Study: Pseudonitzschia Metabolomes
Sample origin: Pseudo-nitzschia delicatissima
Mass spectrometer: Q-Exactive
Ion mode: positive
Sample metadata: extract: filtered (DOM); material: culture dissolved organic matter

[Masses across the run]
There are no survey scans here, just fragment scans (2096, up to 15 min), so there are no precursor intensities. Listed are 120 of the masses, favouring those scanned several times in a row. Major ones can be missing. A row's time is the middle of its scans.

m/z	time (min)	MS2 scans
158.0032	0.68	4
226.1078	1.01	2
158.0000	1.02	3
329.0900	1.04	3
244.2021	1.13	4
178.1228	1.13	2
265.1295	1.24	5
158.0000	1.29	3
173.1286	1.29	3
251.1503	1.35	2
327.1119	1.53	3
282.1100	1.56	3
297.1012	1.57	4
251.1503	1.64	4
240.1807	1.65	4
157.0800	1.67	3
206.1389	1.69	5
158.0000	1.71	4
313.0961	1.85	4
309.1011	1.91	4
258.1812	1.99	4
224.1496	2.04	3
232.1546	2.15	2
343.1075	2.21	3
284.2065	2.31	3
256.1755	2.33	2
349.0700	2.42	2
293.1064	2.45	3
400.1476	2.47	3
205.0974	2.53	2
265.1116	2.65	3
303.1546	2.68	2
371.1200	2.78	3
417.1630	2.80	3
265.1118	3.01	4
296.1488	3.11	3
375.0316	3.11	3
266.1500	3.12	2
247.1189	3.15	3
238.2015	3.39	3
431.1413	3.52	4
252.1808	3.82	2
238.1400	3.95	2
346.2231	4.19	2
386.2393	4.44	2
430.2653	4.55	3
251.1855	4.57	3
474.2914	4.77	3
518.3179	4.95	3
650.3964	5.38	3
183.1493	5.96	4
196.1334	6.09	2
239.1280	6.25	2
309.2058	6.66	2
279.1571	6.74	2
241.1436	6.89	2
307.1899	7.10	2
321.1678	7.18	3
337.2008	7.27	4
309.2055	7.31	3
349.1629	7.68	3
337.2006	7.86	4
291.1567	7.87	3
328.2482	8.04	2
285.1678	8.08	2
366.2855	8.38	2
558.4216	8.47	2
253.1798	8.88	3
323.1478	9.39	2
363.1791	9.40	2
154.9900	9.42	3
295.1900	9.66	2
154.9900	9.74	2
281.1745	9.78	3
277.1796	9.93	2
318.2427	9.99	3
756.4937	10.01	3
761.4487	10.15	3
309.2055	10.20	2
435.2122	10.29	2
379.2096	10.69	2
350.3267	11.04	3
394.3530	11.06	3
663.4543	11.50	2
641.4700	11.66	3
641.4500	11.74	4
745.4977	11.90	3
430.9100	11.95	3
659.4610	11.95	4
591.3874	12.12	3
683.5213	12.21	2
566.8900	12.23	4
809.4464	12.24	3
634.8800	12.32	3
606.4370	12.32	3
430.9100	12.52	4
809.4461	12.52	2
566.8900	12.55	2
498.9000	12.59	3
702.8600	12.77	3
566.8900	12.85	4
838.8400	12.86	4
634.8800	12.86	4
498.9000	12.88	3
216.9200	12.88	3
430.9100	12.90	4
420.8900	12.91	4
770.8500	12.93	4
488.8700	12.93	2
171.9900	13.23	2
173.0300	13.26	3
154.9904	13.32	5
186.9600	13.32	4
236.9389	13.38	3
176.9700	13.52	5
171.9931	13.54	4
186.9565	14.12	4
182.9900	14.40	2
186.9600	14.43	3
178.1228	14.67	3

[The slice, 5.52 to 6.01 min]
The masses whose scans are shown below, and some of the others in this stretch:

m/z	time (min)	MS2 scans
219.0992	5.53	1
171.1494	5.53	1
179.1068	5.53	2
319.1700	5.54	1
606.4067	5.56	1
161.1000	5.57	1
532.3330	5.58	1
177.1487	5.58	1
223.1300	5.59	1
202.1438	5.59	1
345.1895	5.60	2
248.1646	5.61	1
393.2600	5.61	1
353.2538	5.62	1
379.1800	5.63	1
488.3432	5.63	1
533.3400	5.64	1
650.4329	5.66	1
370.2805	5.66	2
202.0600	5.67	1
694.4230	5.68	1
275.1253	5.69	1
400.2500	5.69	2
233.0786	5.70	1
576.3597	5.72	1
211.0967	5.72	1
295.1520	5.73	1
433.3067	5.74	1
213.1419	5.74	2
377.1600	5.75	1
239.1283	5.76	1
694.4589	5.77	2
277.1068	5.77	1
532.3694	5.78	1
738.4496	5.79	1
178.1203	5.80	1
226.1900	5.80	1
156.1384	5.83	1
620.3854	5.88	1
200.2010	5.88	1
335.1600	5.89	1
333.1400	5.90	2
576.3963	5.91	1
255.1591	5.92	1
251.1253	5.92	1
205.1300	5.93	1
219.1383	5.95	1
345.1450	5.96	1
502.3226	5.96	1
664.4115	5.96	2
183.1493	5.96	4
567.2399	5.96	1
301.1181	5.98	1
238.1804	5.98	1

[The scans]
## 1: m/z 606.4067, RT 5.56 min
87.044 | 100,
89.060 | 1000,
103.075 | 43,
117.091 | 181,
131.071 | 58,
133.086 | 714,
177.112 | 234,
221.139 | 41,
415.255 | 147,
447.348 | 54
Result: Ion C27H60NO13+, likely [M+NH4]+ of C27H56O13; structure open. Confidence 0.97. Likely class: Organooxygen compounds.
Assigned peaks:
87.044: C4H7O2+
89.060: C4H9O2+
103.075: C5H11O2+
117.091: C6H13O2+
131.071: C6H11O3+
133.086: C6H13O3+
177.112: C8H17O4+
221.139: C10H21O5+
415.255: C18H39O10+

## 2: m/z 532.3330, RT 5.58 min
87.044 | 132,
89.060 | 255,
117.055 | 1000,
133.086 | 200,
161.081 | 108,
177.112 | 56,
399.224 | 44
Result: Ion C23H50NO12+, likely [M+NH4]+ of C23H46O12; structure open. Confidence 0.98. Likely class: Carboxylic acids and derivatives.
Assigned peaks:
87.044: C4H7O2+
89.060: C4H9O2+
117.055: C5H9O3+
133.086: C6H13O3+
161.081: C7H13O4+
177.112: C8H17O4+
399.224: C17H35O10+

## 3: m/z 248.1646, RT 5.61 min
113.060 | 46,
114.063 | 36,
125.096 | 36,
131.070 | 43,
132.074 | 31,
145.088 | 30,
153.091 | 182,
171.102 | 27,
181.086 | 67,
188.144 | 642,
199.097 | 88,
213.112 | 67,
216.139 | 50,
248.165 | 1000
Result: Ion formula C15H22NO2+; adduct and structure open. Confidence 0.99.
Assigned peaks:
113.060: C6H9O2+
125.096: C8H13O+
153.091: C9H13O2+
188.144: C13H18N+
216.139: C14H18NO+
248.165: C15H22NO2+ precursor

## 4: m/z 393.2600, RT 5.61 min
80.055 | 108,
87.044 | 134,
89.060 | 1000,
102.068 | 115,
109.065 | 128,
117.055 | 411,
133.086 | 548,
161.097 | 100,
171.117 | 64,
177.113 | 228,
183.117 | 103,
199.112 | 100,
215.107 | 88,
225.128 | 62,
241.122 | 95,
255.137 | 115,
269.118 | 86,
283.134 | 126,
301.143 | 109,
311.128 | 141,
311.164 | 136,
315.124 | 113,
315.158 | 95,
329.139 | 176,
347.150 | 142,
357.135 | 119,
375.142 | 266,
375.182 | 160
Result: Fragments with one fitting formula: 171.117 C13H15+, 133.086 C6H13O3+, 117.055 C5H9O3+, 109.065 C7H9O+, 89.060 C4H9O2+, 87.044 C4H7O2+. Ranked ion formulas (unconfirmed): C18H37N2O7+ 0.10.

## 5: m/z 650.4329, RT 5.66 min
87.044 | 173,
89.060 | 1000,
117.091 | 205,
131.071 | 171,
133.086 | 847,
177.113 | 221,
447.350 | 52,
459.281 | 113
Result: Ion C29H64NO14+, likely [M+NH4]+ of C29H60O14; structure open. Confidence 0.91.
Assigned peaks:
87.044: C4H7O2+
89.060: C4H9O2+
117.091: C6H13O2+
131.071: C6H11O3+
133.086: C6H13O3+
177.113: C8H17O4+
459.281: C20H43O11+

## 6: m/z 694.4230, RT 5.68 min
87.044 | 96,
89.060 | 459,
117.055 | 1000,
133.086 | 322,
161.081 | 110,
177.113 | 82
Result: Ion C30H64NO16+, likely [M+NH4]+ of C30H60O16; structure open. Confidence 0.94.
Chance of each structure:
COCCOCCOCCOCCOCCOCCOCCOCCOCCOCCOCCOCCOCCOCC(=O)OC as [M+NH4]+ (0.16)
COC(=O)CCOCCOCCOCCOCCOCCOCCOCCOCCOCCOCCOCCOCCOCCO as [M+NH4]+ (in silico) (0.09)
NOCCOCCOCCOCCOCCOCCOCCOCCOCCOCCOCCOCCOCCOCCOCCO as [M+H]+ (0.03)
none of these (0.72)
Assigned peaks:
87.044: C4H7O2+
89.060: C4H9O2+
117.055: C5H9O3+
133.086: C6H13O3+
161.081: C7H13O4+
177.113: C8H17O4+

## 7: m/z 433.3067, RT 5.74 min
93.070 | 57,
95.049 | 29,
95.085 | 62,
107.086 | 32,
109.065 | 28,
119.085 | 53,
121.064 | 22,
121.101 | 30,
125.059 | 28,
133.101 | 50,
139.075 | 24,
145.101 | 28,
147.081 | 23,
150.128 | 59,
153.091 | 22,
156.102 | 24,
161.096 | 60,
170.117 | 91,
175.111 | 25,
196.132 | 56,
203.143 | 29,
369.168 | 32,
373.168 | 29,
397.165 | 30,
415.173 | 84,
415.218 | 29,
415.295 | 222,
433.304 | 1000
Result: Ion formula probably C25H41N2O4+. Confidence 0.86.
Chance of each structure for C25H40N2O4 [M+H]+:
CC12CC(C(N)C(N)CCCC(=O)O)C(=O)C=C1CCC1C2CCC2(C)C(O)CCC12 (0.14)
CC12CCC(=O)C=C1CCC1C2C(O)CC2(C)C1CCC2(O)C(=O)CNCCCCN (0.05)
CC12CCC3C(CCC4=CC(=O)C(C(N)CN)C(CCCC(=O)O)C43C)C1CCC2O (0.04)
none of these (0.77)
Assigned peaks:
93.070: C7H9+
95.049: C6H7O+
95.085: C7H11+
107.086: C8H11+
109.065: C7H9O+
119.085: C9H11+
121.064: C8H9O+
121.101: C9H13+
125.059: C7H9O2+
133.101: C10H13+
145.101: C11H13+
147.081: C10H11O+
150.128: C10H16N+
153.091: C9H13O2+
156.102: C8H14NO2+
161.096: C11H13O+
170.117: C9H16NO2+
203.143: C14H19O+
415.295: C25H39N2O3+
433.304: C25H41N2O4+ precursor

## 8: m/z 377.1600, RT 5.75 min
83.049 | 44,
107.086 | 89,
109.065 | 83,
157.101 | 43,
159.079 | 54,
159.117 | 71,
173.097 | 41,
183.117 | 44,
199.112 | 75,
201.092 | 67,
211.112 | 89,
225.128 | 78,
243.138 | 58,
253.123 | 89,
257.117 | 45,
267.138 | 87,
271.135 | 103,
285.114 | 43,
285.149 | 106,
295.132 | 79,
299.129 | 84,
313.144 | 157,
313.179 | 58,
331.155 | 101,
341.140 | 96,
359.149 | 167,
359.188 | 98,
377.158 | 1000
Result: Ion formula C20H25O7+; adduct and structure open. Confidence 1.00.
Assigned peaks:
83.049: C5H7O+
107.086: C8H11+
109.065: C7H9O+
157.101: C12H13+
159.117: C12H15+
173.097: C12H13O+
183.117: C14H15+
199.112: C14H15O+
201.092: C13H13O2+
211.112: C15H15O+
225.128: C16H17O+
243.138: C16H19O2+
253.123: C17H17O2+
257.117: C16H17O3+
267.138: C18H19O2+
285.149: C18H21O3+
295.132: C19H19O3+
299.129: C18H19O4+
313.144: C19H21O4+
331.155: C19H23O5+
341.140: C20H21O5+
359.149: C20H23O6+
377.158: C20H25O7+ precursor

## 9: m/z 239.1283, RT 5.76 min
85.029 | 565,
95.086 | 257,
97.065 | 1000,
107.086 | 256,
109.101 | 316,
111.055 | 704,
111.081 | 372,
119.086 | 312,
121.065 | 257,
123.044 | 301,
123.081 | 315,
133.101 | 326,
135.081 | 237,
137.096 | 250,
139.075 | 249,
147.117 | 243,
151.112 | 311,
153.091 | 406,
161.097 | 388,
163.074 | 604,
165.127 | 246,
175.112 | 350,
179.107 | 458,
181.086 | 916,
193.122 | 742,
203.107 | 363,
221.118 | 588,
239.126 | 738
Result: Level 3: related to the [M+H-H2O]+ ion of artemisinin, CC1CCC2C(C)C(=O)OC3OC4(C)CCC1C32OO4, with -C2H2 (-26.0157 Da). (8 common, 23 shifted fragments) That gives C13H19O4+. The formula is firmer than the structure.
Assigned peaks:
95.086: C7H11+
97.065: C6H9O+
107.086: C8H11+
119.086: C9H11+
121.065: C8H9O+
123.081: C8H11O+
133.101: C10H13+
135.081: C9H11O+
137.096: C9H13O+
139.075: C8H11O2+
147.117: C11H15+
151.112: C10H15O+
153.091: C9H13O2+
161.097: C11H13O+
165.127: C11H17O+
175.112: C12H15O+
179.107: C11H15O2+
181.086: C10H13O3+
193.122: C12H17O2+
203.107: C13H15O2+
221.118: C13H17O3+
239.126: C13H19O4+ precursor

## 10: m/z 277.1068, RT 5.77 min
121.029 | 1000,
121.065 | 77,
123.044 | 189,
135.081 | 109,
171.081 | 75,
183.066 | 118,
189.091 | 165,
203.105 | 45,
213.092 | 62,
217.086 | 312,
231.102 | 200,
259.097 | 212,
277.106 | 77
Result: Ion formula C15H17O5+; adduct and structure open. Confidence 1.00.
Assigned peaks:
121.029: C7H5O2+
121.065: C8H9O+
123.044: C7H7O2+
135.081: C9H11O+
171.081: C12H11O+
183.066: C9H11O4+
189.091: C12H13O2+
213.092: C14H13O2+
217.086: C13H13O3+
231.102: C14H15O3+
259.097: C15H15O4+
277.106: C15H17O5+ precursor

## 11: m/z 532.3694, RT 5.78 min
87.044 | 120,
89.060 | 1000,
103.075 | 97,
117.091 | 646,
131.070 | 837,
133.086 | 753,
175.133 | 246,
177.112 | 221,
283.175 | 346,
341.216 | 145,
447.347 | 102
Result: Ion C24H54NO11+, likely [M+NH4]+ of C24H50O11; structure open. Confidence 0.99. Likely class: Organooxygen compounds.
Chance of each structure for C24H50O11 [M+NH4]+:
CC(CO)OCC(C)OCC(C)OCC(C)OCCOCCOCCOCCOCCOCCO (in silico) (0.16)
none of these (0.84)
Assigned peaks:
87.044: C4H7O2+
89.060: C4H9O2+
103.075: C5H11O2+
117.091: C6H13O2+
131.070: C6H11O3+
133.086: C6H13O3+
175.133: C9H19O3+
177.112: C8H17O4+
283.175: C12H27O7+

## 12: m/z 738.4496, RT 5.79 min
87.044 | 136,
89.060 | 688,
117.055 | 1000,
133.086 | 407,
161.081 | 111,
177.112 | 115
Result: Ion formula probably C32H68NO17+. Confidence 0.53.
Assigned peaks:
87.044: C4H7O2+
89.060: C4H9O2+
117.055: C5H9O3+
133.086: C6H13O3+
161.081: C7H13O4+
177.112: C8H17O4+

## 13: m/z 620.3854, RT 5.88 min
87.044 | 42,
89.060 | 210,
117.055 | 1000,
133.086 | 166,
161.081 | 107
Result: Ion C27H58NO14+, likely [M+NH4]+ of C27H54O14; structure open. Confidence 0.99.
Chance of each structure for C27H54O14 [M+NH4]+:
CCOCCOCCOCCOCCOCCOCCOCCOCCOCCOCCOCCOCC(=O)OC (0.42)
none of these (0.58)
Assigned peaks:
87.044: C4H7O2+
89.060: C4H9O2+
117.055: C5H9O3+
133.086: C6H13O3+
161.081: C7H13O4+

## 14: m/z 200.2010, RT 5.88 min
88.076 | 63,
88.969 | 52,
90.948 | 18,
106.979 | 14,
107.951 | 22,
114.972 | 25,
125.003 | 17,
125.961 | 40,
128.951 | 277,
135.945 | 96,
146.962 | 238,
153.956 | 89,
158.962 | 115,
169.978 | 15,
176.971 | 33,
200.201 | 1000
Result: Ion formula probably C12H26NO+.

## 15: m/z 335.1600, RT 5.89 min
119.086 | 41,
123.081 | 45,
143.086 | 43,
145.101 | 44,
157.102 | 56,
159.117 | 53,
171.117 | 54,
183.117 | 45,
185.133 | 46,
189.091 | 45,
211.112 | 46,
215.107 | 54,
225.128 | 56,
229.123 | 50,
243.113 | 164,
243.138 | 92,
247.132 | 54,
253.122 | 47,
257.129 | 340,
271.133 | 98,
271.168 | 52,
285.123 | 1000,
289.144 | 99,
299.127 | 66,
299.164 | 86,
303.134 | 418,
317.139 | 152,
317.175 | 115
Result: Ion formula probably C17H23N2O5+. Another ion of the same compound would help confirm this. Confidence 0.59.
Assigned peaks:
119.086: C9H11+
123.081: C8H11O+
143.086: C11H11+
145.101: C11H13+
157.102: C12H13+
159.117: C12H15+
171.117: C13H15+
183.117: C14H15+
185.133: C14H17+
189.091: C12H13O2+
211.112: C15H15O+
215.107: C14H15O2+
225.128: C16H17O+
229.123: C15H17O2+
243.113: C14H15N2O2+
243.138: C16H19O2+
257.129: C15H17N2O2+
285.123: C16H17N2O3+
303.134: C16H19N2O4+

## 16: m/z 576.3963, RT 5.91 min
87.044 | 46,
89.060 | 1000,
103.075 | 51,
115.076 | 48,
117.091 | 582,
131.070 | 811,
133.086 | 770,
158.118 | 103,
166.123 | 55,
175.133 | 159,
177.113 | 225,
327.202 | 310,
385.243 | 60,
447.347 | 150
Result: Fragments with one fitting formula: 158.118 C8H16NO2+, 133.086 C6H13O3+, 131.070 C6H11O3+, 117.091 C6H13O2+, 103.075 C5H11O2+, 89.060 C4H9O2+.

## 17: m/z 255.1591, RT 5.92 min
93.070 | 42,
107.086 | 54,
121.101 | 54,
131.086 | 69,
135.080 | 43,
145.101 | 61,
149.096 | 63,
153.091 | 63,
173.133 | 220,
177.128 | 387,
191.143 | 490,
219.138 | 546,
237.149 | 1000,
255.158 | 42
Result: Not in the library, but it fragments like 3-Butylidene-6,7-dihydroxy-4,5,6,7-tetrahydro-2-benzofuran-1(3H)-one (CCC=Cc1oc(O)c2c1CCC(O)C2O) offset by +30.0470 = +C2H6. (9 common, 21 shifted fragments) So [M+H]+ of C14H22O4. Treat the relationship as a lead only.
Assigned peaks:
93.070: C7H9+
107.086: C8H11+
121.101: C9H13+
131.086: C10H11+
145.101: C11H13+
149.096: C10H13O+
153.091: C9H13O2+
173.133: C13H17+
177.128: C12H17O+
191.143: C13H19O+
219.138: C14H19O2+
237.149: C14H21O3+
255.158: C14H23O4+ precursor

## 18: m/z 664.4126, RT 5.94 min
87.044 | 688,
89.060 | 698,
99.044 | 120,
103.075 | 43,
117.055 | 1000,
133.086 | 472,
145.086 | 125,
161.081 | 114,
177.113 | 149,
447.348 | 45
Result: Ion C29H62NO15+, likely [M+NH4]+ of C29H58O15; structure open. Confidence 0.95.
Chance of each structure for C29H58O15 [M+NH4]+:
CCOCCOCCOCCOCCOCCOCCOCCOCCOCCOCCOCCOCCOCC(=O)OC (0.17)
CCOC(=O)CCOCCOCCOCCOCCOCCOCCOCCOCCOCCOCCOCCOCCO (0.05)
none of these (0.78)
Assigned peaks:
87.044: C4H7O2+
89.060: C4H9O2+
99.044: C5H7O2+
103.075: C5H11O2+
117.055: C5H9O3+
133.086: C6H13O3+
145.086: C7H13O3+
161.081: C7H13O4+
177.113: C8H17O4+

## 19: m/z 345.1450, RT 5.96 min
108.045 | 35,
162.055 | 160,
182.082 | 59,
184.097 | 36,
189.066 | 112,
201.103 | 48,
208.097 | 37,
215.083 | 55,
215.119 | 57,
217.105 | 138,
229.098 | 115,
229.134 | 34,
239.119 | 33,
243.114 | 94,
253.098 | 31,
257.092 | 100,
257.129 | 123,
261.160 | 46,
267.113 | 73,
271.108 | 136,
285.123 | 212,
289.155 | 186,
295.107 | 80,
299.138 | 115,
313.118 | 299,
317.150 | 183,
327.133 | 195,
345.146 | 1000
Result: Ion C18H21N2O5+, likely [M+H]+ of C18H20N2O5; structure open. Confidence 0.83.
Assigned peaks:
108.045: C6H6NO+
162.055: C9H8NO2+
182.082: C9H12NO3+
184.097: C9H14NO3+
189.066: C10H9N2O2+
201.103: C12H13N2O+
208.097: C11H14NO3+
215.083: C12H11N2O2+
215.119: C13H15N2O+
229.098: C13H13N2O2+
229.134: C14H17N2O+
243.114: C14H15N2O2+
253.098: C15H13N2O2+
257.092: C14H13N2O3+
257.129: C15H17N2O2+
261.160: C15H21N2O2+
267.113: C16H15N2O2+
271.108: C15H15N2O3+
285.123: C16H17N2O3+
289.155: C16H21N2O3+
295.107: C17H15N2O3+
299.138: C17H19N2O3+
313.118: C17H17N2O4+
317.150: C17H21N2O4+
327.133: C18H19N2O4+
345.146: C18H21N2O5+ precursor

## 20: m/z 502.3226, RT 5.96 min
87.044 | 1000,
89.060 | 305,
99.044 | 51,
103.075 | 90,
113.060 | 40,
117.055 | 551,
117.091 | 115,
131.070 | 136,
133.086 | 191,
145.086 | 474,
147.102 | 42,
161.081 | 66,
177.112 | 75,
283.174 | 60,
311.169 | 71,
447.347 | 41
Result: Ion C22H48NO11+, likely [M+NH4]+ of C22H44O11; structure open. Confidence 0.95.
Chance of each structure for C22H44O11 [M+NH4]+:
COC(=O)COCCOCCOCCOCCOCCOCCOCCOCCOC(C)C (0.23)
CCOCCOCCOCCOCCOCCOCCOCCOCCOCCC(=O)OC (0.18)
CCOC(=O)CCOCCOCCOCCOCCOCCOCCOCCOCCOC (0.09)
none of these (0.50)
Assigned peaks:
87.044: C4H7O2+
89.060: C4H9O2+
99.044: C5H7O2+
103.075: C5H11O2+
113.060: C6H9O2+
117.055: C5H9O3+
117.091: C6H13O2+
131.070: C6H11O3+
133.086: C6H13O3+
145.086: C7H13O3+
147.102: C7H15O3+
161.081: C7H13O4+
177.112: C8H17O4+
311.169: C13H27O8+

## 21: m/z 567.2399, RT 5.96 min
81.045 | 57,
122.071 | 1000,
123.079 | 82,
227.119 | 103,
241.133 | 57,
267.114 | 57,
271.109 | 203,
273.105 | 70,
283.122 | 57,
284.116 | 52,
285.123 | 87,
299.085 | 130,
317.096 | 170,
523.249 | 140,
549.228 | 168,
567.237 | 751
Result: Neutral losses: H2O to 549.228, CO2 to 523.249. Fragments with one fitting formula: 122.071 C6H8N3+, 81.045 C4H5N2+.

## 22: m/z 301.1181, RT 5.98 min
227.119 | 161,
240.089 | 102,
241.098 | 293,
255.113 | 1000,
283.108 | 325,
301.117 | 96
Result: Ion formula C16H17N2O4+; adduct and structure open. Confidence 1.00.
Assigned peaks:
227.119: C14H15N2O+
240.089: C14H12N2O2+•
241.098: C14H13N2O2+
255.113: C15H15N2O2+
283.108: C16H15N2O3+
301.117: C16H17N2O4+ precursor

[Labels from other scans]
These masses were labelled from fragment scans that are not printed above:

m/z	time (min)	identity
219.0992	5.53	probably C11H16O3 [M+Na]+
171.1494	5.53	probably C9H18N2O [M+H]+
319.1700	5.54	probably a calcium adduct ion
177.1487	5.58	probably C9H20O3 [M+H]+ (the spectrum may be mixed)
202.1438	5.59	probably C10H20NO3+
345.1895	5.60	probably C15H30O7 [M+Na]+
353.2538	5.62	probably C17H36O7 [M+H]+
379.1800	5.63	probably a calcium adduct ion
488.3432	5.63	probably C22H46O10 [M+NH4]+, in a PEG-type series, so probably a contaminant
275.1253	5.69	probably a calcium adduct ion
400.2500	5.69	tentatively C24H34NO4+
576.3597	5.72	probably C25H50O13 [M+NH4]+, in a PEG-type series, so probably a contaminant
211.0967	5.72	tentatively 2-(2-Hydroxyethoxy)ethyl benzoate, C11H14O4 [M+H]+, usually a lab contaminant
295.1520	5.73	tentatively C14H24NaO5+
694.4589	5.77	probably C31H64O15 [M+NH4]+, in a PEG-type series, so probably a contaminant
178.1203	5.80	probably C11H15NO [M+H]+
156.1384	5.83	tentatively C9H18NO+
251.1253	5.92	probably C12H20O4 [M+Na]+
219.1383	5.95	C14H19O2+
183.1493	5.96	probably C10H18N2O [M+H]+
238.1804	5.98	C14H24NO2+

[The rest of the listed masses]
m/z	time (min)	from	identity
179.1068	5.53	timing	probably [M+H-H2O]+ of the molecule that gives 219.0992 (C11H16O3)
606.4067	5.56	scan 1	probably C27H56O13 [M+NH4]+, in a PEG-type series, so probably a contaminant
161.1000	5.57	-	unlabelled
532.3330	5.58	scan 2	probably C23H46O12 [M+NH4]+, in a PEG-type series, so probably a contaminant
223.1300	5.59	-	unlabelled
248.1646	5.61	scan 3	C15H22NO2+
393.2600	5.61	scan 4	unlabelled
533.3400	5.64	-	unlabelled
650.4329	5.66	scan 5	probably C29H60O14 [M+NH4]+, in a PEG-type series, so probably a contaminant
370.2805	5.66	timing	probably [M+NH4]+ of the molecule that gives 353.2538 (C17H36O7)
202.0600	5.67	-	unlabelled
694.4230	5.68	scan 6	probably C30H60O16 [M+NH4]+
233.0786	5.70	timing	probably [M+Na]+ of the molecule that gives 211.0967 (tentatively 2-(2-Hydroxyethoxy)ethyl benzoate), usually a lab contaminant
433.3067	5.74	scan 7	tentatively C25H41N2O4+
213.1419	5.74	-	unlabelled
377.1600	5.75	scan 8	C20H25O7+
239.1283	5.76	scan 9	C13H19O4+
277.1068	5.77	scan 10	C15H17O5+
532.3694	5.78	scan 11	probably C24H50O11 [M+NH4]+, in a PEG-type series, so probably a contaminant
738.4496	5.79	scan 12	tentatively C32H68NO17+
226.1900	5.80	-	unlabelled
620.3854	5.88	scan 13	probably C27H54O14 [M+NH4]+, in a PEG-type series, so probably a contaminant
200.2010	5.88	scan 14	tentatively C12H26NO+
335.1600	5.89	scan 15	tentatively C17H23N2O5+
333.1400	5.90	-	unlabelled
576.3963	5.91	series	likely an ethoxylated polymer, in a series 44.026 Da apart in neutral mass
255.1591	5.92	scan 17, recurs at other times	probably C14H22O4 [M+H]+ (perhaps background, or a peak's tail)
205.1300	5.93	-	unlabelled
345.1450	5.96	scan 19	probably C18H20N2O5 [M+H]+
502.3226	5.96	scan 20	probably C22H44O11 [M+NH4]+
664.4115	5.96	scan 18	probably C29H58O15 [M+NH4]+, in a PEG-type series, so probably a contaminant
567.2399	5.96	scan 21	unlabelled
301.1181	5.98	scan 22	C16H17N2O4+

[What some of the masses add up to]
- At 5.53 min, 2 masses probably come from one molecule, C11H16O3: 219.0992 [M+Na]+ and 179.1068 [M+H-H2O]+.
- At 5.62 min, 2 masses probably come from one molecule, C17H36O7: 353.2538 [M+H]+ and 370.2805 [M+NH4]+.
- At 5.72 min, 2 masses probably come from one molecule, tentatively 2-(2-Hydroxyethoxy)ethyl benzoate (C11H14O4), usually a lab contaminant: 211.0967 [M+H]+ and 233.0786 [M+Na]+.